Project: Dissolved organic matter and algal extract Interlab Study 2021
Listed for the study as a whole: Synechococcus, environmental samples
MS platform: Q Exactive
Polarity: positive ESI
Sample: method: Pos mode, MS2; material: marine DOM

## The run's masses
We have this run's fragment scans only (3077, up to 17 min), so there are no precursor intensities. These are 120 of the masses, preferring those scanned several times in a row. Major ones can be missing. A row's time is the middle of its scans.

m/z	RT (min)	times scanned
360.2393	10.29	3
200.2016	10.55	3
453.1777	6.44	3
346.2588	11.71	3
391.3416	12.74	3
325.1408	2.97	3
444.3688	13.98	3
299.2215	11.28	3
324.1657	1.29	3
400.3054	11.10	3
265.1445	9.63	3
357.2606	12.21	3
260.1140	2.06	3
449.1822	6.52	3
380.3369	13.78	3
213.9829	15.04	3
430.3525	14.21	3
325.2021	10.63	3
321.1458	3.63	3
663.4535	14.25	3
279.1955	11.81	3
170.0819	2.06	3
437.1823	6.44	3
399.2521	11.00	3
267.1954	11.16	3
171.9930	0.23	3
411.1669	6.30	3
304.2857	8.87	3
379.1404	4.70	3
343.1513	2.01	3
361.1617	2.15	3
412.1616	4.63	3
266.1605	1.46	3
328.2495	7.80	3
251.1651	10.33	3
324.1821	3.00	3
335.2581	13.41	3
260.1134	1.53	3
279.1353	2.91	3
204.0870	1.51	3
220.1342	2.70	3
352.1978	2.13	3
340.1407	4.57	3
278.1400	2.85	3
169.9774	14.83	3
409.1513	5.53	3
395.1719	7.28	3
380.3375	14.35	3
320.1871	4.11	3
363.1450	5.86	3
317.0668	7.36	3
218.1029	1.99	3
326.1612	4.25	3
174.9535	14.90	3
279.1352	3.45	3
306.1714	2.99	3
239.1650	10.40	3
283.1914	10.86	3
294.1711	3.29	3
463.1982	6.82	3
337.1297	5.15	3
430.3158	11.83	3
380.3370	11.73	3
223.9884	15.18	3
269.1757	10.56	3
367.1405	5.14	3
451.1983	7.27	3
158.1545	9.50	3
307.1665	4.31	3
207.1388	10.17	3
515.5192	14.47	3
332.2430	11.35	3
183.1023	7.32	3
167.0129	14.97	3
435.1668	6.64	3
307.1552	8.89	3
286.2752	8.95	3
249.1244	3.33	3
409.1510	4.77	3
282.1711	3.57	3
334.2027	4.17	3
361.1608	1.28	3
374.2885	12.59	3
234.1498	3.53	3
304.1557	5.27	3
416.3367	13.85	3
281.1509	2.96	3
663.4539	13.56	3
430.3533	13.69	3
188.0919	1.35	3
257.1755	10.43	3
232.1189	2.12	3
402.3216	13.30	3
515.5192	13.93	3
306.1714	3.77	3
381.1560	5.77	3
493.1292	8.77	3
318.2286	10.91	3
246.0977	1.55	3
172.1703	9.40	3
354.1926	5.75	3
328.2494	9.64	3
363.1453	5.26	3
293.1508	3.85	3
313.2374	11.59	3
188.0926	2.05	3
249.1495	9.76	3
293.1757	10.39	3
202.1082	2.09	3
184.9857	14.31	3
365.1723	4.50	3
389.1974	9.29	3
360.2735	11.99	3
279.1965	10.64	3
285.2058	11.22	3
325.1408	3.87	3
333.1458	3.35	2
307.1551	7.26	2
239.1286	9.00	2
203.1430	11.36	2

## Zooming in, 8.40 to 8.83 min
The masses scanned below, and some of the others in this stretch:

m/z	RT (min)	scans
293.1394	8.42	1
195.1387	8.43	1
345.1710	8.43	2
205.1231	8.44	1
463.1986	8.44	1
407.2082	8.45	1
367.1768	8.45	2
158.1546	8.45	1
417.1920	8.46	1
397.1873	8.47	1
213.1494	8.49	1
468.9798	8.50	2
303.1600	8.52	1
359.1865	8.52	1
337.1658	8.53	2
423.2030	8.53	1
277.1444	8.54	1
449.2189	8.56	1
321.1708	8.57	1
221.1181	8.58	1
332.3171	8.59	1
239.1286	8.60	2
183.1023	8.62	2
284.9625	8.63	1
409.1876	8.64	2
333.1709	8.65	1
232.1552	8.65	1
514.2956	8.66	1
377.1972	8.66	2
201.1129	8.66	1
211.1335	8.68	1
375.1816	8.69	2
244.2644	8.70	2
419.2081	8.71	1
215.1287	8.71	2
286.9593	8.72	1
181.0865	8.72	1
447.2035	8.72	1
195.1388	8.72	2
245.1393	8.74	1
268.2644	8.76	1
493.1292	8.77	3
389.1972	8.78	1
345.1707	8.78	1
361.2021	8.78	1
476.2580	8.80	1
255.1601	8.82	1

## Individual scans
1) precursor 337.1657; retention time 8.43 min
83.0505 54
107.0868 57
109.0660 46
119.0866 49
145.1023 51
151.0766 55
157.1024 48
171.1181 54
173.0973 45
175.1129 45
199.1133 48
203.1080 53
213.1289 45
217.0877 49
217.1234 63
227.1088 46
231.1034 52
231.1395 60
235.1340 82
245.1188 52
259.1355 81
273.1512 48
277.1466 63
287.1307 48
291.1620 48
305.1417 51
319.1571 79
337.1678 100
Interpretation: The ion is C18H25O6+.
Assigned peaks:
  83.0505 C5H7O+
  107.0868 C8H11+
  109.0660 C7H9O+
  119.0866 C9H11+
  151.0766 C9H11O2+
  157.1024 C12H13+
  171.1181 C13H15+
  173.0973 C12H13O+
  175.1129 C12H15O+
  199.1133 C14H15O+
  203.1080 C13H15O2+
  213.1289 C15H17O+
  217.0877 C13H13O3+
  217.1234 C14H17O2+
  227.1088 C15H15O2+
  231.1034 C14H15O3+
  231.1395 C15H19O2+
  235.1340 C14H19O3+
  245.1188 C15H17O3+ (loss of C3H8O3)
  259.1355 C16H19O3+ (loss of C2H6O3)
  273.1512 C17H21O3+ (loss of CH2O2 + H2O)
  277.1466 C16H21O4+ (loss of C2H4O2)
  287.1307 C17H19O4+
  291.1620 C17H23O4+ (loss of CH2O2)
  305.1417 C17H21O5+ (loss of CH4O)
  319.1571 C18H23O5+ (loss of H2O)
  337.1678 precursor

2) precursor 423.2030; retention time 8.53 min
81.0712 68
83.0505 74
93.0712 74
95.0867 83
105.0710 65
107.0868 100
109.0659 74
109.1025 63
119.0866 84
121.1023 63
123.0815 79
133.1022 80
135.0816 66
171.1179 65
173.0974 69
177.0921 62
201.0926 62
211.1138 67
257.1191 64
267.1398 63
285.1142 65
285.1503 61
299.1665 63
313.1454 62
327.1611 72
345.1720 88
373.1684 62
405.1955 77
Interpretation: Ion C22H31O8+, likely [M+H]+ of C22H30O8; structure open.
Assigned peaks:
  81.0712 C6H9+
  83.0505 C5H7O+
  93.0712 C7H9+
  95.0867 C7H11+
  105.0710 C8H9+
  107.0868 C8H11+
  109.0659 C7H9O+
  109.1025 C8H13+
  119.0866 C9H11+
  171.1179 C13H15+
  173.0974 C12H13O+
  177.0921 C11H13O2+
  201.0926 C13H13O2+
  211.1138 C15H15O+
  257.1191 C16H17O3+
  285.1503 C18H21O3+
  299.1665 C19H23O3+
  313.1454 C19H21O4+
  327.1611 C20H23O4+
  345.1720 C20H25O5+ (loss of C2H6O3)
  373.1684 C21H25O6+
  405.1955 C22H29O7+ (loss of H2O)

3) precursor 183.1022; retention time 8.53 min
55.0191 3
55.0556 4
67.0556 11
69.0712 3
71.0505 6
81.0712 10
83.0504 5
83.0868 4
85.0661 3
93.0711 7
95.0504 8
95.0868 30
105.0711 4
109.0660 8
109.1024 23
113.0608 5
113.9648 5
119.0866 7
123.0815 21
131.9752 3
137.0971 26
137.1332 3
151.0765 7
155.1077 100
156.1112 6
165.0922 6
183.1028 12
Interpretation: The ion is C10H15O3+.
Assigned peaks:
  55.0556 C4H7+
  67.0556 C5H7+
  71.0505 C4H7O+
  81.0712 C6H9+
  83.0504 C5H7O+
  93.0711 C7H9+ (loss of C3H6O3)
  95.0504 C6H7O+ (loss of C4H8O2)
  95.0868 C7H11+ (loss of C3H4O3)
  105.0711 C8H9+ (loss of C2H6O3)
  109.0660 C7H9O+ (loss of C3H6O2)
  109.1024 C8H13+ (loss of C2H2O3)
  113.0608 C6H9O2+ (loss of C4H6O)
  119.0866 C9H11+ (loss of CH2O2 + H2O)
  137.0971 C9H13O+ (loss of CH2O2)
  151.0765 C9H11O2+ (loss of CH4O)
  155.1077 C9H15O2+ (loss of CO)
  165.0922 C10H13O2+ (loss of H2O)
  183.1028 precursor

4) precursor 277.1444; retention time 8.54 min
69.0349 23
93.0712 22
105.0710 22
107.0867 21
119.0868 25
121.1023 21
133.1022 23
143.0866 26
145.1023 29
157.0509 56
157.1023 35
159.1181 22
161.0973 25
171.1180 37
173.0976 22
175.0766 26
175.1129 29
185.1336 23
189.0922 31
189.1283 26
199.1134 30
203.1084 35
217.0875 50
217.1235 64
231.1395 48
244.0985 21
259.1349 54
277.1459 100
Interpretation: The ion is C16H21O4+.
Assigned peaks:
  69.0349 C4H5O+
  93.0712 C7H9+
  105.0710 C8H9+
  107.0867 C8H11+
  119.0868 C9H11+
  143.0866 C11H11+
  157.0509 C7H9O4+
  157.1023 C12H13+
  159.1181 C12H15+
  161.0973 C11H13O+
  171.1180 C13H15+
  173.0976 C12H13O+
  175.0766 C11H11O2+
  175.1129 C12H15O+
  185.1336 C14H17+ (loss of C2H4O4)
  189.0922 C12H13O2+ (loss of C4H8O2)
  189.1283 C13H17O+ (loss of C3H4O3)
  199.1134 C14H15O+ (loss of C2H6O3)
  203.1084 C13H15O2+ (loss of C3H6O2)
  217.0875 C13H13O3+ (loss of C3H8O)
  217.1235 C14H17O2+ (loss of C2H4O2)
  231.1395 C15H19O2+ (loss of CH2O2)
  259.1349 C16H19O3+ (loss of H2O)
  277.1459 precursor

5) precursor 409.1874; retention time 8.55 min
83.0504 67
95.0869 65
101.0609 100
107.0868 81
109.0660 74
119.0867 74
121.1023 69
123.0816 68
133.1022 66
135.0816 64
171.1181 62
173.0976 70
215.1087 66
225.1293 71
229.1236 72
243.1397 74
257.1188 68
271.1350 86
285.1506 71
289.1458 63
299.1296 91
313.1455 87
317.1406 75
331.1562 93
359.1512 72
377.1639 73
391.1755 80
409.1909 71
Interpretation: Ion C21H29O8+, likely [M+H]+ of C21H28O8; structure open.
Assigned peaks:
  83.0504 C5H7O+
  95.0869 C7H11+
  101.0609 C5H9O2+
  107.0868 C8H11+
  109.0660 C7H9O+
  119.0867 C9H11+
  171.1181 C13H15+
  173.0976 C12H13O+
  215.1087 C14H15O2+
  225.1293 C16H17O+
  229.1236 C15H17O2+
  243.1397 C16H19O2+
  257.1188 C16H17O3+
  271.1350 C17H19O3+
  285.1506 C18H21O3+
  289.1458 C17H21O4+
  299.1296 C18H19O4+
  313.1455 C19H21O4+
  317.1406 C18H21O5+ (loss of C3H8O3)
  331.1562 C19H23O5+ (loss of C2H6O3)
  359.1512 C20H23O6+
  377.1639 C20H25O7+ (loss of CH4O)
  409.1909 precursor

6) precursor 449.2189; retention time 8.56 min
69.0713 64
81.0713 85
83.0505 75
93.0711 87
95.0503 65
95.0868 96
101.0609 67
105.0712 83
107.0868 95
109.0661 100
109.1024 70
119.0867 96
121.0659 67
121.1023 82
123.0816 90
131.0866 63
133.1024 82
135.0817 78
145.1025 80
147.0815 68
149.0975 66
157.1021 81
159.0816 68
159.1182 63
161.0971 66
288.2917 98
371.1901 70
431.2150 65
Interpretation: Ion C24H33O8+, likely [M+H]+ of C24H32O8; structure open.
Assigned peaks:
  69.0713 C5H9+
  81.0713 C6H9+
  83.0505 C5H7O+
  93.0711 C7H9+
  95.0503 C6H7O+
  95.0868 C7H11+
  101.0609 C5H9O2+
  105.0712 C8H9+
  107.0868 C8H11+
  109.0661 C7H9O+
  109.1024 C8H13+
  119.0867 C9H11+
  121.0659 C8H9O+
  131.0866 C10H11+
  147.0815 C10H11O+
  149.0975 C10H13O+
  157.1021 C12H13+
  159.0816 C11H11O+
  159.1182 C12H15+
  161.0971 C11H13O+
  371.1901 C22H27O5+ (loss of C2H6O3)

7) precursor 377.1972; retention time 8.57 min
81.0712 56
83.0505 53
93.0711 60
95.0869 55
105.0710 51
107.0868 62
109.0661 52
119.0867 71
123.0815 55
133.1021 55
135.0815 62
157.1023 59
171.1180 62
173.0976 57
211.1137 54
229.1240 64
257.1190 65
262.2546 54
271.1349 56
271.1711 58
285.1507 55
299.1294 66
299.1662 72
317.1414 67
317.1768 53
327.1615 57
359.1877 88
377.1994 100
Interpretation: The ion is C21H29O6+.
Assigned peaks:
  81.0712 C6H9+
  83.0505 C5H7O+
  93.0711 C7H9+
  95.0869 C7H11+
  105.0710 C8H9+
  107.0868 C8H11+
  109.0661 C7H9O+
  119.0867 C9H11+
  157.1023 C12H13+
  171.1180 C13H15+
  173.0976 C12H13O+
  211.1137 C15H15O+
  229.1240 C15H17O2+
  257.1190 C16H17O3+
  271.1349 C17H19O3+
  271.1711 C18H23O2+
  285.1507 C18H21O3+ (loss of C3H8O3)
  299.1294 C18H19O4+
  299.1662 C19H23O3+ (loss of C2H6O3)
  317.1414 C18H21O5+ (loss of C3H8O)
  317.1768 C19H25O4+ (loss of C2H4O2)
  327.1615 C20H23O4+
  359.1877 C21H27O5+ (loss of H2O)
  377.1994 precursor

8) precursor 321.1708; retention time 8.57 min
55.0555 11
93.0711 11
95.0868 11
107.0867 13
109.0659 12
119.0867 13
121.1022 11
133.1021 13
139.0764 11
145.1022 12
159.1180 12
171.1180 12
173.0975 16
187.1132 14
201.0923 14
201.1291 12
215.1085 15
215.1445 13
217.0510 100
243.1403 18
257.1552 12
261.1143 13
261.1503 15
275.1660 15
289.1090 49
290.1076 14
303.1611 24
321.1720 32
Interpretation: Ion C18H25O5+, likely [M+H]+ of C18H24O5; structure open.
Assigned peaks:
  55.0555 C4H7+
  93.0711 C7H9+
  95.0868 C7H11+
  107.0867 C8H11+
  109.0659 C7H9O+
  119.0867 C9H11+
  139.0764 C8H11O2+
  159.1180 C12H15+
  171.1180 C13H15+
  173.0975 C12H13O+
  187.1132 C13H15O+
  201.0923 C13H13O2+
  201.1291 C14H17O+
  215.1085 C14H15O2+
  215.1445 C15H19O+
  243.1403 C16H19O2+ (loss of C2H6O3)
  257.1552 C17H21O2+ (loss of CH2O2 + H2O)
  261.1143 C15H17O4+ (loss of C3H8O)
  261.1503 C16H21O3+ (loss of C2H4O2)
  275.1660 C17H23O3+ (loss of CH2O2)
  303.1611 C18H23O4+ (loss of H2O)
  321.1720 precursor

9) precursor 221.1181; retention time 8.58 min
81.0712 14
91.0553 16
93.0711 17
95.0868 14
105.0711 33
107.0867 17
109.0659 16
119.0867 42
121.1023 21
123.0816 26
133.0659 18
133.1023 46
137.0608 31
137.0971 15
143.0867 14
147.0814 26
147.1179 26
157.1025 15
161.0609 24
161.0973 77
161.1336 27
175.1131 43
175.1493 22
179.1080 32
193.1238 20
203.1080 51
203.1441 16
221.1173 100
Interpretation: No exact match. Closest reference: Dihydroartemisinin, CC1CCC2C(C)C(O)OC3OC4(C)CCC1C32OO4 ([M+H-2H2O]+ 249.1485), shifted by -28.0313 (-C2H4). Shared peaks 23, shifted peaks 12. That gives C13H17O3+. The link is tentative.
Assigned peaks:
  81.0712 C6H9+
  91.0553 C7H7+
  93.0711 C7H9+
  95.0868 C7H11+
  105.0711 C8H9+
  107.0867 C8H11+
  109.0659 C7H9O+
  119.0867 C9H11+
  133.0659 C9H9O+ (loss of C4H8O2)
  137.0608 C8H9O2+ (loss of C5H8O)
  143.0867 C11H11+ (loss of C2H6O3)
  147.0814 C10H11O+ (loss of C3H6O2)
  147.1179 C11H15+ (loss of C2H2O3)
  157.1025 C12H13+ (loss of CH2O2 + H2O)
  161.0973 C11H13O+ (loss of C2H4O2)
  175.1131 C12H15O+ (loss of CH2O2)
  179.1080 C11H15O2+ (loss of C2H2O)
  193.1238 C12H17O2+ (loss of CO)
  203.1080 C13H15O2+ (loss of H2O)
  221.1173 precursor

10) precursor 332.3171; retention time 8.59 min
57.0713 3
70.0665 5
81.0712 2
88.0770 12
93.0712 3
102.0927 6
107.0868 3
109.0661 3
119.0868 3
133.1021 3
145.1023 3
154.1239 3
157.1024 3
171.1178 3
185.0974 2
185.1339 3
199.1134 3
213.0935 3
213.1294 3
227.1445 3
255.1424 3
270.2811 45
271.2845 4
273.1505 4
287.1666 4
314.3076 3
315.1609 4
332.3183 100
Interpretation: The ion is C19H42NO3+.
Assigned peaks:
  57.0713 C4H9+
  70.0665 C4H8N+
  81.0712 C6H9+
  88.0770 C4H10NO+
  93.0712 C7H9+
  102.0927 C5H12NO+
  107.0868 C8H11+
  109.0661 C7H9O+
  119.0868 C9H11+
  154.1239 C9H16NO+
  270.2811 C17H36NO+ (loss of C2H6O2)
  314.3076 C19H40NO2+ (loss of H2O)
  332.3183 precursor

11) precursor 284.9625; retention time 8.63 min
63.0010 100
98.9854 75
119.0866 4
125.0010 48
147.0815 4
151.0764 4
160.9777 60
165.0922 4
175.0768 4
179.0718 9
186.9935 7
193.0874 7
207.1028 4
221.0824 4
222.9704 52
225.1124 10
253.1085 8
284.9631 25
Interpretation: C6H12Cl3O4P, seen as [M+H]+. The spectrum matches Tris(2-chloroethyl) phosphate, ClCCOP(=O)(OCCCl)OCCCl (MSI level 2). Belongs to Organic acids and derivatives > Organic phosphoric acids and derivatives.
Assigned peaks:
  63.0010 C2H4Cl+
  284.9631 precursor

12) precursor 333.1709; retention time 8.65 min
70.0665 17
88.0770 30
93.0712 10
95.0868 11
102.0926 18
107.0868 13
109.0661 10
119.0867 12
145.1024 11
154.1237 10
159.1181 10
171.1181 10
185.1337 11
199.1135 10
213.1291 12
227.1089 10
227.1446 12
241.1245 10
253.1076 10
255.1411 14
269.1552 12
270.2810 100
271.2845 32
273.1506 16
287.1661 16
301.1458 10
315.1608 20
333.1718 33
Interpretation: Losses from the precursor: H2O to 315.1608, CH2O2 to 287.1661, C2H4O2 to 273.1506, CH2O2 + H2O to 269.1552. Low-mass fragments fit 171.1181 C13H15+, 159.1181 C12H15+, 119.0867 C9H11+, 109.0661 C7H9O+, 107.0868 C8H11+, 102.0926 C5H12NO+, 95.0868 C7H11+, 93.0712 C7H9+, 88.0770 C4H10NO+, 70.0665 C4H8N+. No formula scored well. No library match.

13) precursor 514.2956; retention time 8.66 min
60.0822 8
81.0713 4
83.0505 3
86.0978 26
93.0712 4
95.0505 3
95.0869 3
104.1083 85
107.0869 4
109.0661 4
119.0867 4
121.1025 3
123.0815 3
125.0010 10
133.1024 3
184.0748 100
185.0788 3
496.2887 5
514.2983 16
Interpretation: Fragments are those of a lysophosphatidylcholine. Mass fits LPC 18:5, C26H44NO7P, as [M+H]+.
Assigned peaks:
  60.0822 C3H10N+
  86.0978 C5H12N+
  104.1083 C5H14NO+
  125.0010 C2H6O4P+
  184.0748 C5H15NO4P+
  496.2887 C26H43NO6P+ (loss of H2O)
  514.2983 precursor

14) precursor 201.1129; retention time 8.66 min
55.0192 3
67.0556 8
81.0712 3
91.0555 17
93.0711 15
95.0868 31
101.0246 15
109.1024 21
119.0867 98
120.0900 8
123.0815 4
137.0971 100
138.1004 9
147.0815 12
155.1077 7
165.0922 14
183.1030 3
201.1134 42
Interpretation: Level 3: related to the [M+H]+ ion of Azelaic acid, O=C(O)CCCCCCCC(=O)O, with +C (+12.0000 Da). 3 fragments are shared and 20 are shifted. Formula C10H16O4, [M+H]+. The scaffold is a hypothesis.
Assigned peaks:
  55.0192 C3H3O+
  67.0556 C5H7+
  81.0712 C6H9+
  91.0555 C7H7+
  93.0711 C7H9+
  95.0868 C7H11+
  109.1024 C8H13+ (loss of C2H4O4)
  119.0867 C9H11+
  137.0971 C9H13O+ (loss of CH2O2 + H2O)
  147.0815 C10H11O+ (loss of 3 H2O)
  155.1077 C9H15O2+ (loss of CH2O2)
  165.0922 C10H13O2+ (loss of 2 H2O)
  183.1030 C10H15O3+ (loss of H2O)
  201.1134 precursor

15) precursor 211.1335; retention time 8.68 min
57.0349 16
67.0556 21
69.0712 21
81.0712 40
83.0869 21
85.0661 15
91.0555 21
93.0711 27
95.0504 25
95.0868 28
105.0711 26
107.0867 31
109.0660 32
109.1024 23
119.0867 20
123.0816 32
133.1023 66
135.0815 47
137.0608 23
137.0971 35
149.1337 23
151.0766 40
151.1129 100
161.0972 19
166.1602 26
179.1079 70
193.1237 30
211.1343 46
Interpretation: The ion is C12H19O3+.
Assigned peaks:
  57.0349 C3H5O+
  67.0556 C5H7+
  69.0712 C5H9+
  81.0712 C6H9+
  83.0869 C6H11+
  85.0661 C5H9O+
  91.0555 C7H7+
  93.0711 C7H9+
  95.0504 C6H7O+
  95.0868 C7H11+
  105.0711 C8H9+
  107.0867 C8H11+
  109.0660 C7H9O+
  109.1024 C8H13+
  119.0867 C9H11+ (loss of C3H8O3)
  137.0608 C8H9O2+ (loss of C4H10O)
  137.0971 C9H13O+ (loss of C3H6O2)
  149.1337 C11H17+ (loss of CH2O3)
  151.0766 C9H11O2+ (loss of C3H8O)
  151.1129 C10H15O+ (loss of C2H4O2)
  161.0972 C11H13O+
  179.1079 C11H15O2+ (loss of CH4O)
  193.1237 C12H17O2+ (loss of H2O)
  211.1343 precursor

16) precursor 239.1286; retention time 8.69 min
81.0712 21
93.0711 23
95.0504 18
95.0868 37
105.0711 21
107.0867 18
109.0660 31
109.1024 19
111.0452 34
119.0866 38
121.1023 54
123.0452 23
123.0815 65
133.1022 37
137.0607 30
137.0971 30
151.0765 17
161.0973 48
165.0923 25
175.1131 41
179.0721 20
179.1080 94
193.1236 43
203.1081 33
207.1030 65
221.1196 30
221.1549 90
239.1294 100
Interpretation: The ion is C13H19O4+.
Assigned peaks:
  81.0712 C6H9+
  93.0711 C7H9+
  95.0504 C6H7O+
  95.0868 C7H11+
  105.0711 C8H9+
  107.0867 C8H11+
  109.0660 C7H9O+
  109.1024 C8H13+
  111.0452 C6H7O2+
  119.0866 C9H11+
  123.0452 C7H7O2+
  137.0607 C8H9O2+
  137.0971 C9H13O+
  151.0765 C9H11O2+ (loss of C4H8O2)
  161.0973 C11H13O+ (loss of C2H6O3)
  165.0923 C10H13O2+ (loss of C3H6O2)
  175.1131 C12H15O+ (loss of CH2O2 + H2O)
  179.0721 C10H11O3+ (loss of C3H8O)
  179.1080 C11H15O2+ (loss of C2H4O2)
  193.1236 C12H17O2+ (loss of CH2O2)
  203.1081 C13H15O2+ (loss of 2 H2O)
  207.1030 C12H15O3+ (loss of CH4O)
  221.1196 C13H17O3+ (loss of H2O)
  239.1294 precursor

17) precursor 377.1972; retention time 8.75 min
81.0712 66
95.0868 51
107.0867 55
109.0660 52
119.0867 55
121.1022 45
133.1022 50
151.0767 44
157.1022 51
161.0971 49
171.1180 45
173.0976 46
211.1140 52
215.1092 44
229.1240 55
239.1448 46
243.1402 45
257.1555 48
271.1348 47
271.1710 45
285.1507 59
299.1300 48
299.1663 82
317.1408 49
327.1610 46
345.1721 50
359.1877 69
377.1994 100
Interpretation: The ion is C21H29O6+.
Assigned peaks:
  81.0712 C6H9+
  95.0868 C7H11+
  107.0867 C8H11+
  109.0660 C7H9O+
  119.0867 C9H11+
  151.0767 C9H11O2+
  157.1022 C12H13+
  161.0971 C11H13O+
  171.1180 C13H15+
  173.0976 C12H13O+
  211.1140 C15H15O+
  215.1092 C14H15O2+
  229.1240 C15H17O2+
  239.1448 C17H19O+
  243.1402 C16H19O2+
  257.1555 C17H21O2+
  271.1348 C17H19O3+
  271.1710 C18H23O2+
  285.1507 C18H21O3+ (loss of C3H8O3)
  299.1300 C18H19O4+
  299.1663 C19H23O3+ (loss of C2H6O3)
  317.1408 C18H21O5+ (loss of C3H8O)
  327.1610 C20H23O4+
  345.1721 C20H25O5+ (loss of CH4O)
  359.1877 C21H27O5+ (loss of H2O)
  377.1994 precursor

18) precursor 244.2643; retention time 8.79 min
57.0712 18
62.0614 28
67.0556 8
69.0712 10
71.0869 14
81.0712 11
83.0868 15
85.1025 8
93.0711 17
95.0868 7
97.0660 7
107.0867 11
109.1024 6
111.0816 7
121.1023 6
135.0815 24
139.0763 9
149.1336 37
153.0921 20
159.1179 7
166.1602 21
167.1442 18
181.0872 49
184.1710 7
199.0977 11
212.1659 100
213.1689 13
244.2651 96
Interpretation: Ion C15H34NO+, likely [M+H]+ of C15H33NO; structure open. Some main peaks are unassigned, so the spectrum may be mixed.

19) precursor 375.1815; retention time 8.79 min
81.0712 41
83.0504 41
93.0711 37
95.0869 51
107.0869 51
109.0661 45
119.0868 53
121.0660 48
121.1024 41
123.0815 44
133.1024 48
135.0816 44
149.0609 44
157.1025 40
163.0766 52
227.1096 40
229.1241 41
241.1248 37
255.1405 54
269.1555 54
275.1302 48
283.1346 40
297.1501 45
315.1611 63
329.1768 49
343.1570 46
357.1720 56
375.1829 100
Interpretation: The ion is C21H27O6+.
Assigned peaks:
  81.0712 C6H9+
  83.0504 C5H7O+
  93.0711 C7H9+
  95.0869 C7H11+
  107.0869 C8H11+
  109.0661 C7H9O+
  119.0868 C9H11+
  121.0660 C8H9O+
  149.0609 C9H9O2+
  157.1025 C12H13+
  163.0766 C10H11O2+
  227.1096 C15H15O2+
  229.1241 C15H17O2+
  241.1248 C16H17O2+
  255.1405 C17H19O2+
  269.1555 C18H21O2+
  275.1302 C16H19O4+
  283.1346 C18H19O3+ (loss of C3H8O3)
  297.1501 C19H21O3+ (loss of C2H6O3)
  315.1611 C19H23O4+ (loss of C2H4O2)
  329.1768 C20H25O4+ (loss of CH2O2)
  343.1570 C20H23O5+ (loss of CH4O)
  357.1720 C21H25O5+ (loss of H2O)
  375.1829 precursor

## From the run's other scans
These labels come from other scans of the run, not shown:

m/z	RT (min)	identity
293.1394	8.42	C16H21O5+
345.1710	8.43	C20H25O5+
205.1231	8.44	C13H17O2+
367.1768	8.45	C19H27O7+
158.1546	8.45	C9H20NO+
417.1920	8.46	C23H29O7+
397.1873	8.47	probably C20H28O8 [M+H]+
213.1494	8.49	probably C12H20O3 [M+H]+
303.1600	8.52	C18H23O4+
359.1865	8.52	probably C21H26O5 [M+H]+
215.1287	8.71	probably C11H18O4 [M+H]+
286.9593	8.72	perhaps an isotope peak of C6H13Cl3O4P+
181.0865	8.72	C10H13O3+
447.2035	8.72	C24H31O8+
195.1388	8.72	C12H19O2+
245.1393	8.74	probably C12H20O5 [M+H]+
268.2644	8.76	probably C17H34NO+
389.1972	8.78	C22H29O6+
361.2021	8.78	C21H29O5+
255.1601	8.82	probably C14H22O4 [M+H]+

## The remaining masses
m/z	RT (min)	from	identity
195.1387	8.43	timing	probably [M+H-H2O]+ of the molecule that gives 213.1494 (C12H20O3)
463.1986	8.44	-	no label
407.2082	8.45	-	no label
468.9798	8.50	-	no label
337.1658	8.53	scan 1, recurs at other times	C18H25O6+ (perhaps background, or a peak's tail)
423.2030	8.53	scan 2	probably C22H30O8 [M+H]+
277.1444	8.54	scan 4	C16H21O4+
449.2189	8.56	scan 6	probably C24H32O8 [M+H]+
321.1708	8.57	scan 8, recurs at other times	probably C18H24O5 [M+H]+ (perhaps background, or a peak's tail)
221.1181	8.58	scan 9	C13H17O3+
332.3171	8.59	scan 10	C19H42NO3+
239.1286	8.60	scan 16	C13H19O4+
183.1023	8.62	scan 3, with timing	probably [M+H-H2O]+ of the molecule that gives 201.1129 (C10H16O4)
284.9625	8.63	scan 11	putatively Tris(2-chloroethyl) phosphate, C6H12Cl3O4P [M+H]+, usually a lab contaminant
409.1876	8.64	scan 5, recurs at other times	probably C21H28O8 [M+H]+ (perhaps background, or a peak's tail)
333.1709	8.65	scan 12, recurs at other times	no label (perhaps background, or a peak's tail)
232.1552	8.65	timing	probably [M+NH4]+ of the molecule that gives 215.1287 (C11H18O4)
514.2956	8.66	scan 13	LPC 18:5, C26H44NO7P [M+H]+
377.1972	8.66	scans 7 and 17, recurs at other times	C21H29O6+ (perhaps background, or a peak's tail)
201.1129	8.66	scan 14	probably C10H16O4 [M+H]+
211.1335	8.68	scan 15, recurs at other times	C12H19O3+ (perhaps background, or a peak's tail)
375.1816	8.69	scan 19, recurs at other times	C21H27O6+ (perhaps background, or a peak's tail)
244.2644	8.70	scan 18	probably C15H33NO [M+H]+ (the spectrum may be mixed)
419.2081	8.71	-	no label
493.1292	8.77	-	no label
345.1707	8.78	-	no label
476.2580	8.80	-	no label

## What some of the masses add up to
- At 8.49 min, 2 masses probably come from one molecule, C12H20O3: 213.1494 [M+H]+ and 195.1387 [M+H-H2O]+.
- At 8.66 min, 2 masses probably come from one molecule, C10H16O4: 201.1129 [M+H]+ and 183.1023 [M+H-H2O]+.
- At 8.71 min, 2 masses probably come from one molecule, C11H18O4: 215.1287 [M+H]+ and 232.1552 [M+NH4]+.